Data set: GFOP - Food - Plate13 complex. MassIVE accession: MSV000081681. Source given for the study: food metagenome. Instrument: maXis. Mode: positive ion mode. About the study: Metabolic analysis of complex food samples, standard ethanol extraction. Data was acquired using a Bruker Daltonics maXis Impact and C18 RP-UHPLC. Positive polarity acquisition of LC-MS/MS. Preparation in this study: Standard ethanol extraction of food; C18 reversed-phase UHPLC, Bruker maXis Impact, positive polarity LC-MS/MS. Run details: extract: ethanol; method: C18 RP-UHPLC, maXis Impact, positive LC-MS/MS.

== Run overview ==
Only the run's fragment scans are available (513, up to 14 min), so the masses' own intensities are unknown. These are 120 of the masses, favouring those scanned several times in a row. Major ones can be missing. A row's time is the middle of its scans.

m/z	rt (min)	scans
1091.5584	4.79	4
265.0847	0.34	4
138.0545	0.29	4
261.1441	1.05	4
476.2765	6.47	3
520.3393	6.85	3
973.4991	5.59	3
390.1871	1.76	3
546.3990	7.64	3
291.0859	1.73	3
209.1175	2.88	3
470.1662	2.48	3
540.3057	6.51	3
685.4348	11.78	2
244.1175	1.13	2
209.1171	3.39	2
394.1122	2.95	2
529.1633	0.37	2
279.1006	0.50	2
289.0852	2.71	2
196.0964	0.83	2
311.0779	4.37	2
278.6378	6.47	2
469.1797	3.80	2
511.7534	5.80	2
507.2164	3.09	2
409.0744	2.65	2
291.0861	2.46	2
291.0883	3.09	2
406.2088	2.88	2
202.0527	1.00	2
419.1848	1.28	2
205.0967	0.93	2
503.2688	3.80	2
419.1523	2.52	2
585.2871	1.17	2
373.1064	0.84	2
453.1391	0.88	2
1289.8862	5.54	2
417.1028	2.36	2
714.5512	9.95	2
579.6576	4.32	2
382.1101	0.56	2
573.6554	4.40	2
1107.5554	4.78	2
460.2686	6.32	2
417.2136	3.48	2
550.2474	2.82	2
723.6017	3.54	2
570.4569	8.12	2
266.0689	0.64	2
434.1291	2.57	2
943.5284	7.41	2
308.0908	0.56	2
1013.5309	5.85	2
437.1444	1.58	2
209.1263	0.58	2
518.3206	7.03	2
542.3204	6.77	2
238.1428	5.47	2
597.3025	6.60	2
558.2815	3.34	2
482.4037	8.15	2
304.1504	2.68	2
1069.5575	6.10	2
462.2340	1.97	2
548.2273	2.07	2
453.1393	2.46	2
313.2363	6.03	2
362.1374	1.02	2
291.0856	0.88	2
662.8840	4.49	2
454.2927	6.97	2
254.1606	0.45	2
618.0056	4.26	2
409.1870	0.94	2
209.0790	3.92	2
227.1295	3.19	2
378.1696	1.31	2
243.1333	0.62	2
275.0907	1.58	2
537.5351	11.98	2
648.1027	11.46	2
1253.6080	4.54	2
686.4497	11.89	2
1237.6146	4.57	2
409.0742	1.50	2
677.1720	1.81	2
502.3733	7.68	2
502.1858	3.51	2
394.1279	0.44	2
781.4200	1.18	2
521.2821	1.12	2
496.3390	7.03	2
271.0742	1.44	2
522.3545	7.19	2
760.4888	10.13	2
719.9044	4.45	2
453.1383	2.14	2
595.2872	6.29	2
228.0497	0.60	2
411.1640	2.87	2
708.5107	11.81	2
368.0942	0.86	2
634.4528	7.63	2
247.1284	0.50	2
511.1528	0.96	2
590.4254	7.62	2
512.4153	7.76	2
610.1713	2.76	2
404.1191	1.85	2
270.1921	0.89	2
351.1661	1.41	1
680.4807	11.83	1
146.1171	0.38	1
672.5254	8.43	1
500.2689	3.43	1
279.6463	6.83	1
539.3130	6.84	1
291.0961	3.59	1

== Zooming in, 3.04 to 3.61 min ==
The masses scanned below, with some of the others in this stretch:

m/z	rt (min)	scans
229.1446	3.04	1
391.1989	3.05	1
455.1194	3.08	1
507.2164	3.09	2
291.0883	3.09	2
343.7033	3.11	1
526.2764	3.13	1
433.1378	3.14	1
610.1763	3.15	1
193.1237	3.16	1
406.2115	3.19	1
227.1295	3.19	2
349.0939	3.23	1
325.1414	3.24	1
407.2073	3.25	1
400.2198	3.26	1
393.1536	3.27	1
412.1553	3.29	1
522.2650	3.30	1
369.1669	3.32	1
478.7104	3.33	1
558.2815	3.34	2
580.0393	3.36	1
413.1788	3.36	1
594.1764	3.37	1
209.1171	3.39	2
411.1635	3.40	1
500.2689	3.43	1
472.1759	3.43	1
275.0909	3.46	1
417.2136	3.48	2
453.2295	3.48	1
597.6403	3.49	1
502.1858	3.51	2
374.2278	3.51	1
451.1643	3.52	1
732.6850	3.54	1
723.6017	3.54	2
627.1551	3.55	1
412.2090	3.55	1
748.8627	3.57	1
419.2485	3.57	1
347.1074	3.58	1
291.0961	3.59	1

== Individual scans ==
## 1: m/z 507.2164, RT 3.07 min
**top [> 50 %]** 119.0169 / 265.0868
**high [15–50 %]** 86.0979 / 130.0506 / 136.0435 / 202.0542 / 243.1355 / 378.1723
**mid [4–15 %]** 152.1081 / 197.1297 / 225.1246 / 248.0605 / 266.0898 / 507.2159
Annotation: Mass differences fit C5H7NO3 to 378.1723. By mass alone: 130.0506 C5H8NO3+.

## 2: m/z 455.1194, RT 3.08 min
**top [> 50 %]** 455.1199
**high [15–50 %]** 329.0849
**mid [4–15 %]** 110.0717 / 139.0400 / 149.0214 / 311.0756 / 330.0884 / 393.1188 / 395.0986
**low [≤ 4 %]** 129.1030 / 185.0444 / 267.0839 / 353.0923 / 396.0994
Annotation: Mass differences fit C2H4O2 to 395.0986. By mass alone: 129.1030 C6H13N2O+.

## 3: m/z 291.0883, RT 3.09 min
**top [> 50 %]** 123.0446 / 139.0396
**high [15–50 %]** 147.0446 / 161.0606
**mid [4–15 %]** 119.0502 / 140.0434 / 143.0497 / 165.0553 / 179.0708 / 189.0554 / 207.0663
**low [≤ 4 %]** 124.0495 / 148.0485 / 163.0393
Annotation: [M+H]+ of C15H14O6; probably epicatechin, Oc1cc(O)c2c(c1)OC(c1ccc(O)c(O)c1)C(O)C2 or a near isomer. Confidence 0.85.
Ranked candidates for C15H14O6 [M+H]+:
  epicatechin, Oc1cc(O)c2c(c1)OC(c1ccc(O)c(O)c1)C(O)C2, p=0.42
  none of these, p=0.58
Assigned peaks:
  207.0663 = C11H11O4+ (C4H4O2 lost)
  189.0554 = C11H9O3+ (C4H6O3 lost)
  179.0708 = C10H11O3+ (C5H4O3 lost)
  165.0553 = C9H9O3+ (C6H6O3 lost)
  161.0606 = C10H9O2+ (C5H6O4 lost)
  147.0446 = C9H7O2+ (C6H8O4 lost)
  143.0497 = C10H7O+ (C5H8O5 lost)
  139.0396 = C7H7O3+ (C8H8O3 lost)
  123.0446 = C7H7O2+ (C8H8O4 lost)

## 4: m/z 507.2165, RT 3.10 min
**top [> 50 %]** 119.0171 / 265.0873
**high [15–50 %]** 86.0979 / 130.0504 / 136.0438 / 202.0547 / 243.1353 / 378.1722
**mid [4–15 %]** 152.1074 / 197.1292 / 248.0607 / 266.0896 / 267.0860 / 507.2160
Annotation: Mass differences fit C5H7NO3 to 378.1722. By mass alone: 152.1074 C9H14NO+, 130.0504 C5H8NO3+.

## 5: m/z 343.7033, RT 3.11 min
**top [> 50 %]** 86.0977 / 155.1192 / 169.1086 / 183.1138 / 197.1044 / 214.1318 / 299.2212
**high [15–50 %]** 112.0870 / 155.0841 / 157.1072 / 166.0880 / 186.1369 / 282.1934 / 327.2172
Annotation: No confident match or formula.

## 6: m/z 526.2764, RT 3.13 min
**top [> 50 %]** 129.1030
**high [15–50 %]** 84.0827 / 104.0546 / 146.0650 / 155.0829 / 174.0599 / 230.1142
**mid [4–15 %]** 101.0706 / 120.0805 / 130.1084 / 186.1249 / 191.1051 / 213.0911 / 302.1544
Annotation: By mass alone: 129.1030 C6H13N2O+, 120.0805 C8H10N+, 101.0706 C4H9N2O+.

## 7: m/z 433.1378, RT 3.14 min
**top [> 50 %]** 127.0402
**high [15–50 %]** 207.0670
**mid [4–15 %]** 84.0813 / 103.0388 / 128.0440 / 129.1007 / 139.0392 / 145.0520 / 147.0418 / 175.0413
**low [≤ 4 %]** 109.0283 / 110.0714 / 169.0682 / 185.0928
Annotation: By mass alone: 139.0392 C7H7O3+, 103.0388 C4H7O3+.

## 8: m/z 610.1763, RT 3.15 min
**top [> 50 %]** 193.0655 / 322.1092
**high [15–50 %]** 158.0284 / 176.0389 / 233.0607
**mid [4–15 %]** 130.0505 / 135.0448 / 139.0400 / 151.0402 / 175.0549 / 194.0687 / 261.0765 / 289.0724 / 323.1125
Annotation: Best ion formula, uncertain: C27H32NO15+. Confidence 0.54.
Assigned peaks:
  322.1092 = C19H16NO4+
  261.0765 = C14H13O5+
  233.0607 = C16H9O2+
  193.0655 = C14H9O+
  158.0284 = C2H8NO7+
  135.0448 = C8H7O2+
  130.0505 = C5H8NO3+

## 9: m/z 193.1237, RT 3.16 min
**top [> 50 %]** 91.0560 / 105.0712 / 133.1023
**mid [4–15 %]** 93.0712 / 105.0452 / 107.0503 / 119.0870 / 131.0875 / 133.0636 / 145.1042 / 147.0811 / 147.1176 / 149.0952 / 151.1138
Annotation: Mass differences fit CH2O2 to 147.1176, C2H4O2 to 133.1023. By mass alone: 147.1176 C11H15+.

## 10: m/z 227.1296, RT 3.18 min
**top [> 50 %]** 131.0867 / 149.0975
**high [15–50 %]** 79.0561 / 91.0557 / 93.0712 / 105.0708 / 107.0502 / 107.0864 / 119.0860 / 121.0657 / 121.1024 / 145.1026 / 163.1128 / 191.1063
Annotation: Mass differences fit CH2O2 + H2O to 163.1128. By mass alone: 121.0657 C8H9O+, 119.0860 C9H11+, 107.0864 C8H11+, 105.0708 C8H9+.

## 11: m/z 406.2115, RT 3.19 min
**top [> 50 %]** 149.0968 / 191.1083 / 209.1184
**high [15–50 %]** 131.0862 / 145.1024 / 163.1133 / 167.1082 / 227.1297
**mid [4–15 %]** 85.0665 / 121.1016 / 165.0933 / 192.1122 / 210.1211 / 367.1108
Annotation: By mass alone: 149.0968 C10H13O+, 131.0862 C10H11+, 121.1016 C9H13+.

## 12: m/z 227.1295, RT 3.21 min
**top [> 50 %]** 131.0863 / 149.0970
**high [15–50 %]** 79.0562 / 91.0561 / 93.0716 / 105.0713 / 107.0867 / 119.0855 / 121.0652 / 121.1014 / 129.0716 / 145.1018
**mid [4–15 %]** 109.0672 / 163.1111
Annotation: Tentatively 12-hydroxyjasmonic acid, O=C(O)CC1CCC(=O)C1CC=CCCO (C12H18O4, [M+H]+). Confidence 0.54. Class: Fatty Acyls.
Ranked candidates for C12H18O4 [M+H]+:
  12-hydroxyjasmonic acid, O=C(O)CC1CCC(=O)C1CC=CCCO, p=0.54
  4'-hydroxyjasmonic acid, CC(O)C=CCC1C(=O)CCC1CC(=O)O, p=0.07
  8-hydroxyjasmonic acid, CCC=CC(O)C1C(=O)CCC1CC(=O)O, p=0.03
  none of these, p=0.36
Assigned peaks:
  163.1111 = C11H15O+ (CH2O2 + H2O lost)
  149.0970 = C10H13O+ (C2H6O3 lost)
  145.1018 = C11H13+
  131.0863 = C10H11+
  121.1014 = C9H13+ (C3H6O4 lost)
  121.0652 = C8H9O+ (C4H10O3 lost)
  119.0855 = C9H11+ (C3H8O4 lost)

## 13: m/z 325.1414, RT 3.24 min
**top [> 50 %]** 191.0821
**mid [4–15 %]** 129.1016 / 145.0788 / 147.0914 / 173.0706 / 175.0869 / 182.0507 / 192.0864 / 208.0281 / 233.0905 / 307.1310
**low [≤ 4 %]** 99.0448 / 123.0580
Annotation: Likely Quinoxalinedione + 2Methyl +, Cc1cc2[nH]c(=O)c(=O)n(CC(O)C(O)C(O)CO)c2cc1C (C15H20N2O6, [M+H]+). Confidence 0.78. Class: Diazanaphthalenes.
Ranked candidates for C15H20N2O6 [M+H]+:
  Quinoxalinedione + 2Methyl +, Cc1cc2[nH]c(=O)c(=O)n(CC(O)C(O)C(O)CO)c2cc1C, p=0.78
  Cc1cc2[nH]c(=O)c(=O)[nH]c2c(CC(O)C(O)C(O)CO)c1C, p=0.05
  none of these, p=0.17
Assigned peaks:
  233.0905 = C12H13N2O3+ from *C(O)Cn1c(=O)c(=O)[nH]c2cc(C)c(C)cc21
  191.0821 = C10H11N2O2+ from *n1c(=O)c(=O)[nH]c2cc(C)c(C)cc21
  175.0869 = C10H11N2O+ (C5H10O5 lost)
  173.0706 = C10H9N2O+ (C5H12O5 lost)
  147.0914 = C9H11N2+ (C6H10O6 lost)
  129.1016 = C6H13N2O+ (C9H8O5 lost)

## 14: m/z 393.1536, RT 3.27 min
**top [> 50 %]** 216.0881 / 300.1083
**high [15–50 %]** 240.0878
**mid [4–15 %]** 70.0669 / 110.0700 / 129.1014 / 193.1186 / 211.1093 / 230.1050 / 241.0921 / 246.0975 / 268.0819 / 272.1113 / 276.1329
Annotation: Tentatively COC(=O)NC(C(=O)OC)C(O)Cc1c(C)nc2n(C)c3nc[nH]c3c(=O)n12 (C16H20N6O6, [M+H]+). Confidence 0.62.
Ranked candidates for C16H20N6O6 [M+H]+:
  COC(=O)NC(C(=O)OC)C(O)Cc1c(C)nc2n(C)c3nc[nH]c3c(=O)n12, p=0.62
  COC(=O)NC(CC(O)c1c(C)nc2n(C)c3nc[nH]c3c(=O)n12)C(=O)OC (in silico), p=0.03
  none of these, p=0.35
Assigned peaks:
  300.1083 = C14H14N5O3+ (C2H7NO3 lost)
  276.1329 = C14H18N3O3+ (C2H3N3O3 lost)
  272.1113 = C12H18NO6+ (C4H3N5 lost)
  230.1050 = C13H14N2O2+•
  216.0881 = C10H10N5O+ (C6H11NO5 lost)
  129.1014 = C6H13N2O+
  110.0700 = C5H8N3+

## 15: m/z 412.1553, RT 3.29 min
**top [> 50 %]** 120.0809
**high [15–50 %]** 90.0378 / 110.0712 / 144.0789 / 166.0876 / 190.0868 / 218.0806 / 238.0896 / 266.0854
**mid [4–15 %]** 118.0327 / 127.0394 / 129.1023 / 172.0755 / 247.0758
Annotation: By mass alone: 127.0394 C6H7O3+, 120.0809 C8H10N+. Commonly read as 120.0809 (phenylalanine immonium), though other structures fit.

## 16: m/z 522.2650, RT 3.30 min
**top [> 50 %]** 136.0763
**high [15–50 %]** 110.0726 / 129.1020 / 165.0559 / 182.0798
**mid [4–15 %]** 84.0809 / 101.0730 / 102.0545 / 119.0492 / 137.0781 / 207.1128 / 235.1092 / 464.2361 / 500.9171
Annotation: By mass alone: 136.0763 C8H10NO+, 102.0545 C4H8NO2+, 84.0809 C5H10N+. Commonly read as 136.0763 (tyrosine immonium), though other structures fit.

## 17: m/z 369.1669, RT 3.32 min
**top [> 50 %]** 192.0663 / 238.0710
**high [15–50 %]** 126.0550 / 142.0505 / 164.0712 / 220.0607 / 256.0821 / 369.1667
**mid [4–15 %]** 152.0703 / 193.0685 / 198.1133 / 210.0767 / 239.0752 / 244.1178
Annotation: Ion C17H25N2O7+, likely [M+H]+ of C17H24N2O7; structure open. Confidence 0.86. Class: Carboxylic acids and derivatives.
Assigned peaks:
  369.1667 = C17H25N2O7+ precursor
  256.0821 = C11H14NO6+ (C6H11NO lost)
  244.1178 = C11H18NO5+ (C6H7NO2 lost)
  238.0710 = C11H12NO5+ (C6H13NO2 lost)
  220.0607 = C11H10NO4+ (C6H15NO3 lost)
  210.0767 = C10H12NO4+ (C7H13NO3 lost)
  198.1133 = C10H16NO3+ (C7H9NO4 lost)
  192.0663 = C10H10NO3+ (C7H15NO4 lost)
  164.0712 = C9H10NO2+
  152.0703 = C8H10NO2+
  142.0505 = C6H8NO3+
  126.0550 = C6H8NO2+

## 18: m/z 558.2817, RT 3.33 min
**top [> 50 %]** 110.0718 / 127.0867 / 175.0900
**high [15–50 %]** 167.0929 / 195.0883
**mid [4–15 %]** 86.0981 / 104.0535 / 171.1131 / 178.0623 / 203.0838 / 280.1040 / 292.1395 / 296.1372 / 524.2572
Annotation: Not annotated.

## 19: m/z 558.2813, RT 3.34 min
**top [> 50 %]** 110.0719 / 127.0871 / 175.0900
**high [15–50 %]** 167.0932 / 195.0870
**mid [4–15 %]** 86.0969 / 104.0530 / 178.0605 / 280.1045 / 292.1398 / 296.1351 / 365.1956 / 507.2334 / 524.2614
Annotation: By mass alone: 127.0871 C6H11N2O+, 86.0969 C5H12N+.

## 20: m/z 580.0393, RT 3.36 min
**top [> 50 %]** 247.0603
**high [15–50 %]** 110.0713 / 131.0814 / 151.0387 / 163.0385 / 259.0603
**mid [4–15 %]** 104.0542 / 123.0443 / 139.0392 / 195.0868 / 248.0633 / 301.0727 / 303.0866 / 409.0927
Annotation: By mass alone: 139.0392 C7H7O3+, 123.0443 C7H7O2+.

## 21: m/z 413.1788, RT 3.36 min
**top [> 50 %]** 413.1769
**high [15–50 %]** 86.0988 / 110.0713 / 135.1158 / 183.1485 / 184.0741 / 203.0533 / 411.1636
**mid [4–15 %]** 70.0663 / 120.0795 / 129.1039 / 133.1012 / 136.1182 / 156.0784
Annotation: By mass alone: 133.1012 C10H13+.

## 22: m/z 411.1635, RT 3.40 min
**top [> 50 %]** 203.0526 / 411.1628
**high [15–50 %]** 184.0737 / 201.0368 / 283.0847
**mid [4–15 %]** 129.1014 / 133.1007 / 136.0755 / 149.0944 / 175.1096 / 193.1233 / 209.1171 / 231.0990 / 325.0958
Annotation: Mass differences fit C6H12O6 to 231.0990. By mass alone: 133.1007 C10H13+.

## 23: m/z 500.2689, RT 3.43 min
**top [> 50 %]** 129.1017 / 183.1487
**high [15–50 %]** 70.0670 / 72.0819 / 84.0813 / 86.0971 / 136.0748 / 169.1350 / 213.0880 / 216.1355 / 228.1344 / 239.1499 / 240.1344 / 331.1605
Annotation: By mass alone: 86.0971 C5H12N+, 84.0813 C5H10N+. Commonly read as 86.0971 (leucine or isoleucine immonium), 84.0813 (lysine or pipecolate immonium), though other structures fit.

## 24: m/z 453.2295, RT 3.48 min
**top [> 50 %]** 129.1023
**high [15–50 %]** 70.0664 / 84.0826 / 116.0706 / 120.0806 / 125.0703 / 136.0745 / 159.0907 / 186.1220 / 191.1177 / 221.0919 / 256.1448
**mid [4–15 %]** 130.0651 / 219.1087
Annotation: By mass alone: 130.0651 C9H8N+, 120.0806 C8H10N+, 116.0706 C5H10NO2+. Commonly read as 120.0806 (phenylalanine immonium), though other structures fit.

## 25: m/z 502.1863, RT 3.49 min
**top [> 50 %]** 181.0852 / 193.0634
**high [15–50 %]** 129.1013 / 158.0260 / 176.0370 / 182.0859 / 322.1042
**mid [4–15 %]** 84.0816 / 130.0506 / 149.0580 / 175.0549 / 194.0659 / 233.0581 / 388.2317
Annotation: By mass alone: 130.0506 C5H8NO3+, 84.0816 C5H10N+.

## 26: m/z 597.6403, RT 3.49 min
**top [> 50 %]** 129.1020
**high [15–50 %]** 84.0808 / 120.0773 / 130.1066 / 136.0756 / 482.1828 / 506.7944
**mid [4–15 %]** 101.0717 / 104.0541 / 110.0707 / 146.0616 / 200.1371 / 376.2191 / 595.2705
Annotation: By mass alone: 110.0707 C5H8N3+, 101.0717 C4H9N2O+, 84.0808 C5H10N+. Commonly read as 84.0808 (lysine or pipecolate immonium), though other structures fit.

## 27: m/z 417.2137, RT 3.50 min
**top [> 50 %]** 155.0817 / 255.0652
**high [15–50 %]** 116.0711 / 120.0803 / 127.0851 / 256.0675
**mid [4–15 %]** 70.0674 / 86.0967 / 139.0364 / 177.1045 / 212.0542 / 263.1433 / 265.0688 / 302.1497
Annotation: Ion C21H29N4O5+, likely [M+H]+ of C21H28N4O5; structure open. Confidence 0.91. Class: Polypeptides. This scan alone may not settle the call.
Ranked candidates for C21H28N4O5 [M+H]+:
  NCC(=O)N1CCCC1C(=O)NC(Cc1ccccc1)C(=O)N1CCCC1C(=O)O (in silico), p=0.19
  none of these, p=0.81
Assigned peaks:
  302.1497 = C16H20N3O3+ (C5H9NO2 lost)
  263.1433 = C19H19O+ (C2H10N4O4 lost)
  255.0652 = C15H11O4+ (C6H18N4O lost)
  212.0542 = C9H10NO5+
  155.0817 = C7H11N2O2+
  120.0803 = C8H10N+
  116.0711 = C5H10NO2+
  86.0967 = C5H12N+

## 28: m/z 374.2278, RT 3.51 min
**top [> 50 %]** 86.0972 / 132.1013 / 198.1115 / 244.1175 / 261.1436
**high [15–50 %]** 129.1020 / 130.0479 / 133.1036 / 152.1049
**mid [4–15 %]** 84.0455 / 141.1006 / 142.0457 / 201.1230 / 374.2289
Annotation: Ion C17H32N3O6+, likely [M+H]+ of C17H31N3O6; structure open. Confidence 0.95. Class: Carboxylic acids and derivatives.
Ranked candidates for C17H31N3O6 [M+H]+:
  CC(C)CC(N)C(=O)NC(CCC(=O)NC(CC(C)C)C(=O)O)C(=O)O (in silico), p=0.09
  CCC(C)C(N)C(=O)NC(CCC(=O)NC(CC(C)C)C(=O)O)C(=O)O (in silico), p=0.03
  none of these, p=0.88
Assigned peaks:
  374.2289 = C17H32N3O6+ precursor
  261.1436 = C11H21N2O5+ (C6H11NO lost)
  244.1175 = C11H18NO5+ (C6H14N2O lost)
  201.1230 = C9H17N2O3+ (C8H15NO3 lost)
  198.1115 = C10H16NO3+ (C7H16N2O3 lost)
  132.1013 = C6H14NO2+
  129.1020 = C6H13N2O+
  86.0972 = C5H12N+

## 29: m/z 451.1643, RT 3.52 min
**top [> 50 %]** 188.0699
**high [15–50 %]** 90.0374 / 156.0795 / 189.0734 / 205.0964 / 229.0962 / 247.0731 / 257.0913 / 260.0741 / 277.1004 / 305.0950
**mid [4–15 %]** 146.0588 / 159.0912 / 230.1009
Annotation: Candidate ion formulas, none certain: C20H27N4O6S+ 0.14. By mass alone: 159.0912 C10H11N2+.

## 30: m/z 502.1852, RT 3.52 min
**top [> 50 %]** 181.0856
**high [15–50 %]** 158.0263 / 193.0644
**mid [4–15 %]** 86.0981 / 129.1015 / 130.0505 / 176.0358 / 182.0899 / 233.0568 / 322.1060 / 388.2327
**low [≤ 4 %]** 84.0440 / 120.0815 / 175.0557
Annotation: Candidate ion formulas, none certain: C21H32N3O9S+ 0.09.

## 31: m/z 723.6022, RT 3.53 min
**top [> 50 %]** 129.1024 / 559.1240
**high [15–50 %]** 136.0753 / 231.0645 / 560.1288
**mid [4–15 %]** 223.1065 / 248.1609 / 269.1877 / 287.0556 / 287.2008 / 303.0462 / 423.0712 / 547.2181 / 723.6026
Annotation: By mass alone: 129.1024 C6H13N2O+.

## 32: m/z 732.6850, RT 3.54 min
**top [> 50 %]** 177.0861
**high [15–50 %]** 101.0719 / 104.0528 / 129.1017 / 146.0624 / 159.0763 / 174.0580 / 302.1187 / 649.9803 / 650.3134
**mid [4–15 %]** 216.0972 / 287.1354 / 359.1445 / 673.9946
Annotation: By mass alone: 101.0719 C4H9N2O+.

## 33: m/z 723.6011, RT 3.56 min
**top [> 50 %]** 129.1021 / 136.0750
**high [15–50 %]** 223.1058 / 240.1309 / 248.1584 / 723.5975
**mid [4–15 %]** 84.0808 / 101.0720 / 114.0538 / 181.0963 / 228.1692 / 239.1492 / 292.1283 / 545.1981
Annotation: By mass alone: 84.0808 C5H10N+.

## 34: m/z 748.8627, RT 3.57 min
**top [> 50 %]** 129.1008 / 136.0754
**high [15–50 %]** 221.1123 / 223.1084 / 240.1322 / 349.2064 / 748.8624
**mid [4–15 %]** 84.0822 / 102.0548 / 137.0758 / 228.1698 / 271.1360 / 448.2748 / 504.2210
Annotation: By mass alone: 102.0548 C4H8NO2+.

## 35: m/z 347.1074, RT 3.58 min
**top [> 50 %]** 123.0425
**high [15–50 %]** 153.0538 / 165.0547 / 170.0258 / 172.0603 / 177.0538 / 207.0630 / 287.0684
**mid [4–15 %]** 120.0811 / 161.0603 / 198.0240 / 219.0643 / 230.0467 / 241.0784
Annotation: By mass alone: 120.0811 C8H10N+.

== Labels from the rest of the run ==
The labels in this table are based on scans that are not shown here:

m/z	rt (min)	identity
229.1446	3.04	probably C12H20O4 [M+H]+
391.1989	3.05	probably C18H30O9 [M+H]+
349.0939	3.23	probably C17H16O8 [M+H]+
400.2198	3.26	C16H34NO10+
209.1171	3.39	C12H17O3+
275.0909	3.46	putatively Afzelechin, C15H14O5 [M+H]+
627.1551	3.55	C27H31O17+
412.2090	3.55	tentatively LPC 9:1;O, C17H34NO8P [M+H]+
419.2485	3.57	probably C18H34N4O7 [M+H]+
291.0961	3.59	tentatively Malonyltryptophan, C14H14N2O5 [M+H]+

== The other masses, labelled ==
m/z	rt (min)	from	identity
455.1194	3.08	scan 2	unlabelled
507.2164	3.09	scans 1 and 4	unlabelled
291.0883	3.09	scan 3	likely epicatechin or an isomer, C15H14O6 [M+H]+
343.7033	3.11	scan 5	unlabelled
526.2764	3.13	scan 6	unlabelled
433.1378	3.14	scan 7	unlabelled
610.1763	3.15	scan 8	tentatively C27H32NO15+
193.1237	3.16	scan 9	unlabelled
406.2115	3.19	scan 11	unlabelled
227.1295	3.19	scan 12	tentatively 12-hydroxyjasmonic acid, C12H18O4 [M+H]+
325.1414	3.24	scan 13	likely Quinoxalinedione + 2Methyl +, C15H20N2O6 [M+H]+
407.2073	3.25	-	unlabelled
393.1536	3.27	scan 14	tentatively COC(=O)NC(C(=O)OC)C(O)Cc1c(C)nc2n(C)c3nc[nH]c3c(=O)n12, C16H20N6O6 [M+H]+
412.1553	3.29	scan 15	unlabelled
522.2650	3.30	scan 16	unlabelled
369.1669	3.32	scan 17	probably C17H24N2O7 [M+H]+
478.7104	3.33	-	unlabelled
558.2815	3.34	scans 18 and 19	unlabelled
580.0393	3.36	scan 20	unlabelled
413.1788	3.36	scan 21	unlabelled
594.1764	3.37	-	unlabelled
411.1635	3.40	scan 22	unlabelled
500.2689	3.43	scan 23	unlabelled
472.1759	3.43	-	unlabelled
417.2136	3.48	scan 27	probably C21H28N4O5 [M+H]+
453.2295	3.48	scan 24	unlabelled
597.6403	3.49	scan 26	unlabelled
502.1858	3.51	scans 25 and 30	unlabelled
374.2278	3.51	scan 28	probably C17H31N3O6 [M+H]+
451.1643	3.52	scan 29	unlabelled
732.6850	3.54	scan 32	unlabelled
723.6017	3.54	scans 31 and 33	unlabelled
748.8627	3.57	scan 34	unlabelled
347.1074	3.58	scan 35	unlabelled